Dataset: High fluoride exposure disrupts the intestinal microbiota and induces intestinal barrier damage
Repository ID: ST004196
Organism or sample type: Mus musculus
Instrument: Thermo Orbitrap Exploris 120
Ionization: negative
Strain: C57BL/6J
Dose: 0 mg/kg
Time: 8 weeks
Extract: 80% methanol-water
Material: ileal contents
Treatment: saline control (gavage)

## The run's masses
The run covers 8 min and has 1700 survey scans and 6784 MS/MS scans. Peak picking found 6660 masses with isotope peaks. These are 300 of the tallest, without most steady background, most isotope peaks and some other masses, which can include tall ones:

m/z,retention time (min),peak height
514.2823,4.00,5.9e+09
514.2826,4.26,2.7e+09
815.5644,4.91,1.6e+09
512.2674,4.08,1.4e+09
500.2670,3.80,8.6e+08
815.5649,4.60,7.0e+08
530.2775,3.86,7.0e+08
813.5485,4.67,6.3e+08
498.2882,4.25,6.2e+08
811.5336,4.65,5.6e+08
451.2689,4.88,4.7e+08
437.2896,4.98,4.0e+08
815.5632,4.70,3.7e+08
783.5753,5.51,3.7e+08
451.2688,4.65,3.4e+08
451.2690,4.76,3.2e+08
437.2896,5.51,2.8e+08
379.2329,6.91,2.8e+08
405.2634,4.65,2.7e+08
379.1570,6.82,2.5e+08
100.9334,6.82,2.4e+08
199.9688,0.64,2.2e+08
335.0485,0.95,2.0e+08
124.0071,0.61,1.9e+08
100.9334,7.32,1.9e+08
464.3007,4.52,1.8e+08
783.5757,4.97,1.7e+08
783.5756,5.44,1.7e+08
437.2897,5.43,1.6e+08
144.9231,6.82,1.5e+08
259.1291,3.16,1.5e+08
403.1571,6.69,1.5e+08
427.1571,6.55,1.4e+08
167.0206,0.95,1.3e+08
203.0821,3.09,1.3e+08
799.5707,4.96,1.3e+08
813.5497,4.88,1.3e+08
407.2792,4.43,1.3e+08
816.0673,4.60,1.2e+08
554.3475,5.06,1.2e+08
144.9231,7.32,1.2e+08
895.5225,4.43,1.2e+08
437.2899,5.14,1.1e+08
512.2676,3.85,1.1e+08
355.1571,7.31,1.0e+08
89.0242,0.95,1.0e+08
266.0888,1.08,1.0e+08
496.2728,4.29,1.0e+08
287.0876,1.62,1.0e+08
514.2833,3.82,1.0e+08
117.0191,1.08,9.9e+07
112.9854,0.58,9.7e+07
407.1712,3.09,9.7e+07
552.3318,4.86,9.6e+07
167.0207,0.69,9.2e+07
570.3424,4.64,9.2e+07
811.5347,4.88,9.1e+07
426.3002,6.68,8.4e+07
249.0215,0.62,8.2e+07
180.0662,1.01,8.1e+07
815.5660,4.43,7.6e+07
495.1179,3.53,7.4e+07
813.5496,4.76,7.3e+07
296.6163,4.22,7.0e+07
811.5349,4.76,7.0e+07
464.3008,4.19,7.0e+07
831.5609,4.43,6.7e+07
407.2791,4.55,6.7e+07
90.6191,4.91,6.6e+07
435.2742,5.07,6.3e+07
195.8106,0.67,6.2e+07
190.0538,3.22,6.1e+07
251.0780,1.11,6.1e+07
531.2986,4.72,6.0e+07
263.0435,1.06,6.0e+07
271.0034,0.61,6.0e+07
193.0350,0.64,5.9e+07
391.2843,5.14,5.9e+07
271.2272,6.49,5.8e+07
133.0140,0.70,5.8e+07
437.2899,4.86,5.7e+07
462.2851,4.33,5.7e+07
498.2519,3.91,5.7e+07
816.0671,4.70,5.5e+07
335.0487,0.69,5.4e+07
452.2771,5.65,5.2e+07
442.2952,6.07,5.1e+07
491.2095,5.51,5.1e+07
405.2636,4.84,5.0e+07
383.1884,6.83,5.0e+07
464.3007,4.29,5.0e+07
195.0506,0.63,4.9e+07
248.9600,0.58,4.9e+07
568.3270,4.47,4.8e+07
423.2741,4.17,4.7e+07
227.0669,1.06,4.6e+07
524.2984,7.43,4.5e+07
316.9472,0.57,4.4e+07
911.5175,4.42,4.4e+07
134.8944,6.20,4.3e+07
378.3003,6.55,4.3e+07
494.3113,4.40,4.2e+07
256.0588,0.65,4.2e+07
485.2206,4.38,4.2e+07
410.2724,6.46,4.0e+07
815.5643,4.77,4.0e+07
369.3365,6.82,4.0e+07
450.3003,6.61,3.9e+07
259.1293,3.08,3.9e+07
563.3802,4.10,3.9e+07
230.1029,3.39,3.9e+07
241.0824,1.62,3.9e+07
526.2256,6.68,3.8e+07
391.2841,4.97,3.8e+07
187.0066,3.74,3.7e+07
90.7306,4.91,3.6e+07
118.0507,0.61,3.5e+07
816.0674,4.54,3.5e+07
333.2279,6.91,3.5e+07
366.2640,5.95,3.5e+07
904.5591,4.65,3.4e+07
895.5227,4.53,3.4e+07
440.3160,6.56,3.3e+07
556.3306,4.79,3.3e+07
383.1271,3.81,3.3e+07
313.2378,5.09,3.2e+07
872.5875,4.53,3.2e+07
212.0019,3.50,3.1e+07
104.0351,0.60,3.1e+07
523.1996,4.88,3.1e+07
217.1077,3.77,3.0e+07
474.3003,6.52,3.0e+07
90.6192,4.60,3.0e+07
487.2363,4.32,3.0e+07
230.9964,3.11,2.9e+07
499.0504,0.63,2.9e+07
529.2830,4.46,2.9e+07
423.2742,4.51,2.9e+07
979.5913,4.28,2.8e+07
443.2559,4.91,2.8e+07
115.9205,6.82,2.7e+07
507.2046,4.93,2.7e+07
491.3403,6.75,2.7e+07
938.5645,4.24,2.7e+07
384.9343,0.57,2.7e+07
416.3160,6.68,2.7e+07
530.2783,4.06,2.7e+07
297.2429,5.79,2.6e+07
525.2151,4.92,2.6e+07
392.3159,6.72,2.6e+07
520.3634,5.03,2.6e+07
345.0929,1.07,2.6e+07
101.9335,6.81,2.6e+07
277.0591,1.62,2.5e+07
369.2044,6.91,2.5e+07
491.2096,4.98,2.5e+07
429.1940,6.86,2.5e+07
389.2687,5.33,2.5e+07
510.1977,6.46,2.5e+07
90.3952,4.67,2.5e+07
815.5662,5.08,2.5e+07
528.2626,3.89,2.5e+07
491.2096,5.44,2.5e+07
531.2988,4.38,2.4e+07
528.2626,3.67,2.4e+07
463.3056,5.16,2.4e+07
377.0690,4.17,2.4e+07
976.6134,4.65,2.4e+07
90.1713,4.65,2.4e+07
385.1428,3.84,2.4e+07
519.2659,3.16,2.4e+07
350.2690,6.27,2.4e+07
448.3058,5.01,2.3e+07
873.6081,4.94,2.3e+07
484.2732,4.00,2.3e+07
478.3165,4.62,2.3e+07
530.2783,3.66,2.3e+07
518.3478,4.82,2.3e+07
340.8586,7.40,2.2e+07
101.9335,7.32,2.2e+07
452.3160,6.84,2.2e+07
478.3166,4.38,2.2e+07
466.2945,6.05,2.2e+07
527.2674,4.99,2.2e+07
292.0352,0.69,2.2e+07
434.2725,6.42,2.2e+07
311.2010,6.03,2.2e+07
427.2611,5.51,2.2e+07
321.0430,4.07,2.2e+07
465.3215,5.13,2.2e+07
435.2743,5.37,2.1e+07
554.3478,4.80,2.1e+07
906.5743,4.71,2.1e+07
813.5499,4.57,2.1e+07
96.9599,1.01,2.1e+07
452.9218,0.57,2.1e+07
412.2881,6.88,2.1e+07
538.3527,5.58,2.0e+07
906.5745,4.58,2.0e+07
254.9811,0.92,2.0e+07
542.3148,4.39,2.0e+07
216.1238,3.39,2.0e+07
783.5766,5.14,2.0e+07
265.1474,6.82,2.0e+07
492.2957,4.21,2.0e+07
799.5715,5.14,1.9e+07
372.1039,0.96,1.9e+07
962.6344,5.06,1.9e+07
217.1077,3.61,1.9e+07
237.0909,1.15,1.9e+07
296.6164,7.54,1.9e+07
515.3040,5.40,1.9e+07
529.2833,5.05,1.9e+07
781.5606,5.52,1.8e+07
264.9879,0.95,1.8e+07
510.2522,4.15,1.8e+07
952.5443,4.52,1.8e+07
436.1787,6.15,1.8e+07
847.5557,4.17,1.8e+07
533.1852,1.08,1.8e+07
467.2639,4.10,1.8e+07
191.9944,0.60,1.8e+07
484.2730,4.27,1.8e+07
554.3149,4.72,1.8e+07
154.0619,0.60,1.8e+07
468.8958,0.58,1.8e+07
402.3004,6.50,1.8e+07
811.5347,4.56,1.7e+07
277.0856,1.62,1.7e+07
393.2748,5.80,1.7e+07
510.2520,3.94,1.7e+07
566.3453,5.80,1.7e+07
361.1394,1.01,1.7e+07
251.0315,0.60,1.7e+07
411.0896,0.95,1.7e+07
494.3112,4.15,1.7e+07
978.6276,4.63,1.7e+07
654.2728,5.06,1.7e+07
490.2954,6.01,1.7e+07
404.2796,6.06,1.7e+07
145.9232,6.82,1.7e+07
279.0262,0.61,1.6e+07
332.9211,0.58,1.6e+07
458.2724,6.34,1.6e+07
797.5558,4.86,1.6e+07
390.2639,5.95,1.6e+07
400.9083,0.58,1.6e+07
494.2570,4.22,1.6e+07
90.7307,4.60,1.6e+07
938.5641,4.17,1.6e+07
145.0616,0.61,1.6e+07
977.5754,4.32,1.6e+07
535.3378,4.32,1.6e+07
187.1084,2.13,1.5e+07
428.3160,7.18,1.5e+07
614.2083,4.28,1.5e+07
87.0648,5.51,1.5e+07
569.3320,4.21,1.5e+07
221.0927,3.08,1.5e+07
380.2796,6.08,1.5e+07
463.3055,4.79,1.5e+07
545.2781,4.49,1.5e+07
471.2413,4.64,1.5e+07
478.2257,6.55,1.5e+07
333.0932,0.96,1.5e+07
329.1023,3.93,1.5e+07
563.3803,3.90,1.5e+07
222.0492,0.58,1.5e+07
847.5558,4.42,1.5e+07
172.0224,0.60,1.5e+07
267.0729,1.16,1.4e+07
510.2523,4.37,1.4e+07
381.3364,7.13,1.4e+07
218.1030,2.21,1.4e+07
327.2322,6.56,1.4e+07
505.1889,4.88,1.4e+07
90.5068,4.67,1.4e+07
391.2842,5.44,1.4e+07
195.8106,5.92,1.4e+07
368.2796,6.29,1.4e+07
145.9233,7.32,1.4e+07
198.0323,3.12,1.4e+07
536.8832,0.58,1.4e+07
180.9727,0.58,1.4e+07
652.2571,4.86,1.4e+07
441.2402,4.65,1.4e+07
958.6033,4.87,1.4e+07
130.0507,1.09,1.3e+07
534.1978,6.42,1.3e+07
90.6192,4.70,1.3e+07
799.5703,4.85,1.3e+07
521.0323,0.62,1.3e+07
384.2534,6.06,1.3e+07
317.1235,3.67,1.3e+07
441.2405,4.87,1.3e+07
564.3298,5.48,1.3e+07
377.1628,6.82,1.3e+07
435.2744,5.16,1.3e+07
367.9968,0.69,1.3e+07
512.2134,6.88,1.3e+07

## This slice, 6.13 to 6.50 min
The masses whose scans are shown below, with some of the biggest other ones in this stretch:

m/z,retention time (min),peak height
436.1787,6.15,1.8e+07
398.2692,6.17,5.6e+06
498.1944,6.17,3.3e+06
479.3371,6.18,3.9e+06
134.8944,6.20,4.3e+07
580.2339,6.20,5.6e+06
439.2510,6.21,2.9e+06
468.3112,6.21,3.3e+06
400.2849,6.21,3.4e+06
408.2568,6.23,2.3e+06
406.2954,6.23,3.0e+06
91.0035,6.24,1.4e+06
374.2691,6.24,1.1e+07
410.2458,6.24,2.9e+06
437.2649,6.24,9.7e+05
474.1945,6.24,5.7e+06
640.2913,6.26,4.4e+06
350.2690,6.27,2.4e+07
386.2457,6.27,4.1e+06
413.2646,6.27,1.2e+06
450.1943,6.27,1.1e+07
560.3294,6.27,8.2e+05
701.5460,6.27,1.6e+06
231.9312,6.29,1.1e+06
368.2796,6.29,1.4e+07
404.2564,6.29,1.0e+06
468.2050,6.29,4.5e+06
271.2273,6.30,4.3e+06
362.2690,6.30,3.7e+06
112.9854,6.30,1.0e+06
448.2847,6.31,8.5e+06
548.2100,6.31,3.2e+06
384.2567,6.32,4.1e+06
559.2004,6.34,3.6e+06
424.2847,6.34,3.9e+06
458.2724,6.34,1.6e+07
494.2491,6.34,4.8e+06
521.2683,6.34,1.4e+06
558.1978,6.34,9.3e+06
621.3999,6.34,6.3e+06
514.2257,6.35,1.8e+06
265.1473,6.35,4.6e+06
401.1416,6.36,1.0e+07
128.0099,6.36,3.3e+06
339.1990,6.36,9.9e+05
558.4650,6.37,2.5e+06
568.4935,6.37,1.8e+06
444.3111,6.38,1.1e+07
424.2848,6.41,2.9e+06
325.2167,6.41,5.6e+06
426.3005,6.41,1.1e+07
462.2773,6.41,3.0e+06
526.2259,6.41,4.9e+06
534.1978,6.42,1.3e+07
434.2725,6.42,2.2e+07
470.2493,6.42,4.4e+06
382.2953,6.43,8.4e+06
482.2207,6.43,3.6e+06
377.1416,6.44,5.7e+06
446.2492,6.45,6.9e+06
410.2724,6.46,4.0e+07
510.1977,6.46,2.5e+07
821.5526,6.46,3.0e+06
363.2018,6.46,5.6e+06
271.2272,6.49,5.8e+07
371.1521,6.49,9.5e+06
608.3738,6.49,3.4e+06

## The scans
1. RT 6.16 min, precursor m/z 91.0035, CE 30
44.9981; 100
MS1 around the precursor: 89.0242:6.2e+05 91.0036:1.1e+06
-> Best ion formula, uncertain: C2H3O4-. This scan alone may not settle the call.
Assigned peaks: 44.9981 CHO2- loss of CH2O2

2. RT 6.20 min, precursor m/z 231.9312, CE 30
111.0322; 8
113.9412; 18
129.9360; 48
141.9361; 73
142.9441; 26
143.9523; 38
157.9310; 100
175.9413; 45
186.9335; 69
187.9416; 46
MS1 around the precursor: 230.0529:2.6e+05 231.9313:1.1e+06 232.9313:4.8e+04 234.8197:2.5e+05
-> Reads as inorganic or metal-containing ion.

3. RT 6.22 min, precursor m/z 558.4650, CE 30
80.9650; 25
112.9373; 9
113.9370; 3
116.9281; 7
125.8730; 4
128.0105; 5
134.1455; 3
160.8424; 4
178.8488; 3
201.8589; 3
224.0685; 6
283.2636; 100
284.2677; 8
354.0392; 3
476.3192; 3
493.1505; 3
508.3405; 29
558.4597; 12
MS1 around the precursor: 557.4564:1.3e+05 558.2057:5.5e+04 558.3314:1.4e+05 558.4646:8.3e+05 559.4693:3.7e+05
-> Candidate ion formulas, none certain: C33H65ClNO3- 0.14.

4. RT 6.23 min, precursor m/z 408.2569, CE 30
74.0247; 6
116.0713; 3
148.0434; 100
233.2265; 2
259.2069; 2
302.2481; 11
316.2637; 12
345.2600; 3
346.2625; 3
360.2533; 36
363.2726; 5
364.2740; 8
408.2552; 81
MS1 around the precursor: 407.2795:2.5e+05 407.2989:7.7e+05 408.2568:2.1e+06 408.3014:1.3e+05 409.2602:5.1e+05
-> A weak lead: FA 18:3 amide of methionine, C23H39NO3S, [M-H]-.
Assigned peaks: 74.0247 C2H4NO2-; 148.0434 C5H10NO2S-; 302.2481 C20H32NO-; 316.2637 C21H34NO- loss of C2H4O2S; 360.2533 C22H34NO3- loss of CH4S; 408.2552 precursor

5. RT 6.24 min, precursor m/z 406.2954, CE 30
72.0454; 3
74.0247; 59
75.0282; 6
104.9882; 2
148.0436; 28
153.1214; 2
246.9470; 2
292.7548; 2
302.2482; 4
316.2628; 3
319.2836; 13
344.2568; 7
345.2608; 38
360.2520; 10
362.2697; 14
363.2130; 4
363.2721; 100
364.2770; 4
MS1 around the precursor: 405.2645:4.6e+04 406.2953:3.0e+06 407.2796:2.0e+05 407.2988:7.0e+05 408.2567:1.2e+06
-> Best ion formula, uncertain: C24H40NO4-. Some main peaks are unassigned, so the spectrum may be mixed.

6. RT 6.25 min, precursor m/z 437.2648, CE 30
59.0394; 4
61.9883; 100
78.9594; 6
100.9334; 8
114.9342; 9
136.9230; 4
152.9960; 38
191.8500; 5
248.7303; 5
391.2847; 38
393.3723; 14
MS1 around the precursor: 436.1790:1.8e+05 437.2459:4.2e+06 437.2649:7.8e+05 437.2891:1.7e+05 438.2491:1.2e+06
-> Best ion formula, uncertain: C25H39ClNO3-. The selected precursor is its M+1 isotope peak. The spectrum may be mixed.

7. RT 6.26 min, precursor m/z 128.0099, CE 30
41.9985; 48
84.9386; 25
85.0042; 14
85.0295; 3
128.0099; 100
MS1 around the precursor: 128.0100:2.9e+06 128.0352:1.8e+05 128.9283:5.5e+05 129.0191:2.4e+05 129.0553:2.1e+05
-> The ion is C3H2N3O3-.
Assigned peaks: 41.9985 CNO- loss of C2H2N2O2; 85.0042 C2HN2O2- loss of HNCO; 128.0099 precursor

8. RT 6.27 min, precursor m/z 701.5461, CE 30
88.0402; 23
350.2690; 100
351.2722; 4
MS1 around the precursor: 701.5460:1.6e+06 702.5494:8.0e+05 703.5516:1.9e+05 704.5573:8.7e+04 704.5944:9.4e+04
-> Best ion formula, uncertain: C42H73N2O6-. Another ion of the same compound would help confirm this.
Assigned peaks: 88.0402 C3H6NO2-; 350.2690 C21H36NO3-

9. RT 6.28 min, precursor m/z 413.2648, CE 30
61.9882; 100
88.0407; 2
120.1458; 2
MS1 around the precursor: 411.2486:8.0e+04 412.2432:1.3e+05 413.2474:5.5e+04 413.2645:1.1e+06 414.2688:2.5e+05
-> Best ion formula, uncertain: C21H37N2O6-.

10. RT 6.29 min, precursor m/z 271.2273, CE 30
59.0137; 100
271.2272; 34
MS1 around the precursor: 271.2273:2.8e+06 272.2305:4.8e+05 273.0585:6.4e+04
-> The ion is C16H31O3-.
Assigned peaks: 59.0137 C2H3O2-; 271.2272 precursor

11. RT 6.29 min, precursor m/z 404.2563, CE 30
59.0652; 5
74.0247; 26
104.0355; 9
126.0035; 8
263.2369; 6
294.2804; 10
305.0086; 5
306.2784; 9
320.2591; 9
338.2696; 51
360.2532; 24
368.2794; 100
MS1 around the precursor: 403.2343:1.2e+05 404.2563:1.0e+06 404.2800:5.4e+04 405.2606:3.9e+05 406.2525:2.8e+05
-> A weak lead: FA 18:1 amide of serine, C21H39NO4, [M+Cl]-.
Assigned peaks: 74.0247 C2H4NO2-; 104.0355 C3H6NO3-; 263.2369 C18H31O-; 294.2804 C19H36NO-; 320.2591 C20H34NO2-; 338.2696 C20H36NO3- loss of CH3ClO; 368.2794 C21H38NO4- loss of HCl

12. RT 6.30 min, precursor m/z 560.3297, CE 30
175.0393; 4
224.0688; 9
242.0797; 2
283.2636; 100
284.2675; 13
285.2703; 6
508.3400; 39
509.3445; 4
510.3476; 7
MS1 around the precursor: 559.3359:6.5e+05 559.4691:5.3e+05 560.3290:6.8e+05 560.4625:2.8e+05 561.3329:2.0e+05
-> A weak lead: LPC 18:0, C26H54NO7P, [M+Cl]-. The selected precursor is its M+2 isotope peak.

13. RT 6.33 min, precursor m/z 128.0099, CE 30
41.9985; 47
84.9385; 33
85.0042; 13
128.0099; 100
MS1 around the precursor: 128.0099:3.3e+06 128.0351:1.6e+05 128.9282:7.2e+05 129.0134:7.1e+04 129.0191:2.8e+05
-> The ion is C3H2N3O3-.
Assigned peaks: 41.9985 CNO- loss of C2H2N2O2; 85.0042 C2HN2O2- loss of HNCO; 128.0099 precursor

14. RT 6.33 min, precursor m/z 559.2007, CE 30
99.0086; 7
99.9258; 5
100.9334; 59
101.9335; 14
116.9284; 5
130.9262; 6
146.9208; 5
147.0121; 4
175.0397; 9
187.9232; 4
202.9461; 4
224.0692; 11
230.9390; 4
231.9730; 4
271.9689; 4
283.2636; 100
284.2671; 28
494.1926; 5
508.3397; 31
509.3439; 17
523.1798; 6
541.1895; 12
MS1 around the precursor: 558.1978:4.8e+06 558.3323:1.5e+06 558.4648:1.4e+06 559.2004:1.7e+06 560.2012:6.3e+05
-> No annotation. The spectrum may be mixed.

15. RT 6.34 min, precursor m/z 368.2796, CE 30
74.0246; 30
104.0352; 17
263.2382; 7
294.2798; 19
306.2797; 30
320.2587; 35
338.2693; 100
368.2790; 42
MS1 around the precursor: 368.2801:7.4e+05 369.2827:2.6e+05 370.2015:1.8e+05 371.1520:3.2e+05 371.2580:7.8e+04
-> Appears at about the same time as scan 11, and together they fit one molecule, C21H39NO4, as [M+Cl]- there and [M-H]- here. The ion is then C21H38NO4-.
Assigned peaks: 74.0246 C2H4NO2-; 104.0352 C3H6NO3-; 263.2382 C18H31O-; 294.2798 C19H36NO- loss of C2H2O3; 306.2797 C20H36NO- loss of CH2O3; 320.2587 C20H34NO2- loss of CH4O2; 338.2693 C20H36NO3- loss of CH2O; 368.2790 precursor

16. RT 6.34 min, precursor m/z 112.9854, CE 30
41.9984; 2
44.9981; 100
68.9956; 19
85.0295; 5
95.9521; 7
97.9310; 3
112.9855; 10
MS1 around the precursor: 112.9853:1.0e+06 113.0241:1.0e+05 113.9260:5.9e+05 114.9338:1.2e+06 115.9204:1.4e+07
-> The ion is C2H2NaO4-. Another ion of the same compound would help confirm this.
Assigned peaks: 44.9981 CHO2- loss of CHNaO2; 68.9956 CH2NaO2- loss of CO2; 112.9855 precursor

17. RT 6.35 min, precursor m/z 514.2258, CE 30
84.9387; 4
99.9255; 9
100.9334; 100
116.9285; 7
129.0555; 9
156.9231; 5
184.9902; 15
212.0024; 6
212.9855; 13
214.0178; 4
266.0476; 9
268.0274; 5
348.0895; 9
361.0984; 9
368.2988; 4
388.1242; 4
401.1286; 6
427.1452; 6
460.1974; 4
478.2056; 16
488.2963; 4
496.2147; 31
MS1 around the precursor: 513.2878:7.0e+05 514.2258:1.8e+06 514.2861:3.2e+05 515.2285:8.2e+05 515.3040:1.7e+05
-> Mass differences fit H2O to 496.2147, 2 H2O to 478.2056.

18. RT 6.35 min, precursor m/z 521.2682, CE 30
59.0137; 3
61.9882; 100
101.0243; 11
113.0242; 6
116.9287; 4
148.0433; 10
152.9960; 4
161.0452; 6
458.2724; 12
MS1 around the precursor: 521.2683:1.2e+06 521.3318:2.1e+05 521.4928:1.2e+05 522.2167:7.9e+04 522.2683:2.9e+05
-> Candidate ion formulas, none certain: C27H41N2O6S- 0.83. Assuming C27H41N2O6S-: fragment formulas: 161.0452 C6H9O5-, 148.0433 C5H10NO2S-, 113.0242 C5H5O3-, 101.0243 C4H5O3-.

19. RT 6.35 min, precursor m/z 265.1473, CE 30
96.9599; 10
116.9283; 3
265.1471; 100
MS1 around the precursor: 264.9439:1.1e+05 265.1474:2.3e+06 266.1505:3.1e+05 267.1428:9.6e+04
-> Dodecyl sulfate, CCCCCCCCCCCCOS(=O)(=O)O or a close isomer (C12H26O4S, [M-H]-).
Assigned peaks: 96.9599 HO4S-; 265.1471 precursor

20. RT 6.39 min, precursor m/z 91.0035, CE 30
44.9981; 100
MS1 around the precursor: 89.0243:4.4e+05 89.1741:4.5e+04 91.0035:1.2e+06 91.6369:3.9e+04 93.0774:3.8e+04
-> The ion is C2H3O4-.
Assigned peaks: 44.9981 CHO2- loss of CH2O2

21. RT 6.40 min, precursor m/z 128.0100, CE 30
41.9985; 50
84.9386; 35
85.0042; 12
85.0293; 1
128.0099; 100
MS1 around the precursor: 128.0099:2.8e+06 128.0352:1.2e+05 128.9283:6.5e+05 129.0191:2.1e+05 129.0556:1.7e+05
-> The ion is C3H2N3O3-.
Assigned peaks: 41.9985 CNO- loss of C2H2N2O2; 85.0042 C2HN2O2- loss of HNCO; 128.0099 precursor

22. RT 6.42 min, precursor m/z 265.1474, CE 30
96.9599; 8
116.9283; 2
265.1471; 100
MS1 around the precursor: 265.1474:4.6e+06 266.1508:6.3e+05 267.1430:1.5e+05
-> Dodecyl sulfate, CCCCCCCCCCCCOS(=O)(=O)O or a close isomer (C12H26O4S, [M-H]-). Likely class: Organic sulfuric acids and derivatives.
Assigned peaks: 96.9599 HO4S-; 265.1471 precursor

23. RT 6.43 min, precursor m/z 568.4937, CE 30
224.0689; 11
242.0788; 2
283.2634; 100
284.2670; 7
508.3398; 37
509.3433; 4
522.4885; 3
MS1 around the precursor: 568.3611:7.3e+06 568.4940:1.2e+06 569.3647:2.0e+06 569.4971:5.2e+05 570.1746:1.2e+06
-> Best ion formula, uncertain: C34H66NO5-. Another ion of the same compound would help confirm this. The spectrum may be mixed.
Assigned peaks: 283.2634 C18H35O2-

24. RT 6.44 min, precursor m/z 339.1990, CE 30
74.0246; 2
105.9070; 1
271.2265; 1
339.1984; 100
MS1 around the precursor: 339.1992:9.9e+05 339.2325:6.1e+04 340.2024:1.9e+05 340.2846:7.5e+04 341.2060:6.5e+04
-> Best ion formula, uncertain: C19H31O3S-. This scan alone may not settle the call.

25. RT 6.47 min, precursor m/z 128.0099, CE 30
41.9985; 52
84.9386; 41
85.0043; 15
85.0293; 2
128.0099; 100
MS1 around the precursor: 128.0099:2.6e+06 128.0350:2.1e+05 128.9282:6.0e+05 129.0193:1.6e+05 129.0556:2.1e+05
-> The ion is C3H2N3O3-.
Assigned peaks: 41.9985 CNO- loss of C2H2N2O2; 85.0043 C2HN2O2- loss of HNCO; 128.0099 precursor

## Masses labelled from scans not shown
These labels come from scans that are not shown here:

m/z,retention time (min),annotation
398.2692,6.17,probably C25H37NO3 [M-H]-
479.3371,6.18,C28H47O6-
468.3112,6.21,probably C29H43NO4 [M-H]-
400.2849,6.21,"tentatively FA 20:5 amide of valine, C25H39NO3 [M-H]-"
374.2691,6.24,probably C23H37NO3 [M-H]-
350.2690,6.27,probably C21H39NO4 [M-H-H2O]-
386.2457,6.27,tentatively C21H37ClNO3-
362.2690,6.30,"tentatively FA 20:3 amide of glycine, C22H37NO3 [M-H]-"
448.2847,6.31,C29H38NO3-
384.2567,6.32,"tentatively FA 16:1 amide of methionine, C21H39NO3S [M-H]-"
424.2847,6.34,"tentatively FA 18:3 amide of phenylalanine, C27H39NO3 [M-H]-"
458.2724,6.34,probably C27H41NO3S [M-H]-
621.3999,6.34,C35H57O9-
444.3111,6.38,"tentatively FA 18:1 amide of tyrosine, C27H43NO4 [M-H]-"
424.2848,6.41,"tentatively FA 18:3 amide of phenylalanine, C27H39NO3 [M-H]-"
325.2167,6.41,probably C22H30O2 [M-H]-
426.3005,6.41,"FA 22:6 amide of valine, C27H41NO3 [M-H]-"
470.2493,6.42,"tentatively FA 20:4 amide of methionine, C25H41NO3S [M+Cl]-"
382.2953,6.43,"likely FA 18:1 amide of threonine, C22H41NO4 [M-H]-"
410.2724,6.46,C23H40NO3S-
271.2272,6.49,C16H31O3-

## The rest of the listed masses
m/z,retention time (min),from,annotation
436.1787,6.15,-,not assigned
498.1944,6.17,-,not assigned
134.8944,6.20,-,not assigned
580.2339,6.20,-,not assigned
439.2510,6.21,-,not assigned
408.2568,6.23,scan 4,"tentatively FA 18:3 amide of methionine, C23H39NO3S [M-H]-"
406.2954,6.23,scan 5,tentatively C24H40NO4- (the spectrum may be mixed)
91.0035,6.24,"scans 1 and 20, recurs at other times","tentatively C2H3O4- (perhaps background, or a peak's tail)"
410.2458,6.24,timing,probably [M+Cl]- of the molecule that gives 374.2691 (C23H37NO3)
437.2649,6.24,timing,probably [M+NO3]- of the molecule that gives 374.2691 (C23H37NO3)
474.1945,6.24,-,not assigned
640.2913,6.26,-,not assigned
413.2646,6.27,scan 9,tentatively C21H37N2O6-
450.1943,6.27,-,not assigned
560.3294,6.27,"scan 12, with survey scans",probably an isotope peak of 558.3324
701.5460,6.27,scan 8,tentatively C42H73N2O6-
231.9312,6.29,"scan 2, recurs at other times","probably an inorganic or metal-containing ion (perhaps background, or a peak's tail)"
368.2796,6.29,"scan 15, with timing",probably [M-H]- of the molecule that gives 404.2564 (tentatively FA 18:1 amide of serine)
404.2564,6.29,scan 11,"tentatively FA 18:1 amide of serine, C21H39NO4 [M+Cl]-"
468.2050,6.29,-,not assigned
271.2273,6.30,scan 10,C16H31O3-
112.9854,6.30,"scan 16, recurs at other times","probably C2H2NaO4- (perhaps background, or a peak's tail)"
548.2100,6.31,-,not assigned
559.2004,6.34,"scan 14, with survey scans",probably an isotope peak of 558.1978
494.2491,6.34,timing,probably [M+Cl]- of the molecule that gives 458.2724 (C27H41NO3S)
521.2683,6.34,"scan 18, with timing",probably [M+NO3]- of the molecule that gives 458.2724 (C27H41NO3S)
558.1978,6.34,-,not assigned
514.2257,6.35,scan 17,not assigned
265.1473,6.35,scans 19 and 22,"Dodecyl sulfate or an isomer, C12H26O4S [M-H]-, usually a lab contaminant"
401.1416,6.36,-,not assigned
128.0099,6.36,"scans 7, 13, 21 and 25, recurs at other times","C3H2N3O3- (perhaps background, or a peak's tail)"
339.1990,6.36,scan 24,tentatively C19H31O3S-
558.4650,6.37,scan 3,not assigned
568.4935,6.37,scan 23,tentatively C34H66NO5- (the spectrum may be mixed)
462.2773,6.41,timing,probably [M+Cl]- of the molecule that gives 426.3005 (FA 22:6 amide of valine)
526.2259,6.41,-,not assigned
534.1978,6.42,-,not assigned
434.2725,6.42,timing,probably [M-H]- of the molecule that gives 470.2493 (tentatively FA 20:4 amide of methionine)
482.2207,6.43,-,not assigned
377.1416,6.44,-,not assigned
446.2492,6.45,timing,probably [M+Cl]- of the molecule that gives 410.2724 (C23H41NO3S)
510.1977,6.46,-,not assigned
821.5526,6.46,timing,probably [2M-H]- of the molecule that gives 410.2724 (C23H41NO3S)
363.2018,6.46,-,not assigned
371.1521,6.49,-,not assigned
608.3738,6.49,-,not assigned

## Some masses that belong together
- At 6.24 min, 3 masses probably come from one molecule, C23H37NO3: 374.2691 [M-H]-, 410.2458 [M+Cl]- and 437.2649 [M+NO3]-.
- At 6.29 min, 2 masses probably come from one molecule, tentatively FA 18:1 amide of serine (C21H39NO4): 404.2564 [M+Cl]- and 368.2796 [M-H]-.
- At 6.34 min, 3 masses probably come from one molecule, C27H41NO3S: 458.2724 [M-H]-, 494.2491 [M+Cl]- and 521.2683 [M+NO3]-.
- At 6.41 min, 2 masses probably come from one molecule, FA 22:6 amide of valine (C27H41NO3): 426.3005 [M-H]- and 462.2773 [M+Cl]-.
- At 6.42 min, 2 masses probably come from one molecule, tentatively FA 20:4 amide of methionine (C25H41NO3S): 470.2493 [M+Cl]- and 434.2725 [M-H]-.
- At 6.46 min, 3 masses probably come from one molecule, C23H41NO3S: 410.2724 [M-H]-, 446.2492 [M+Cl]- and 821.5526 [2M-H]-.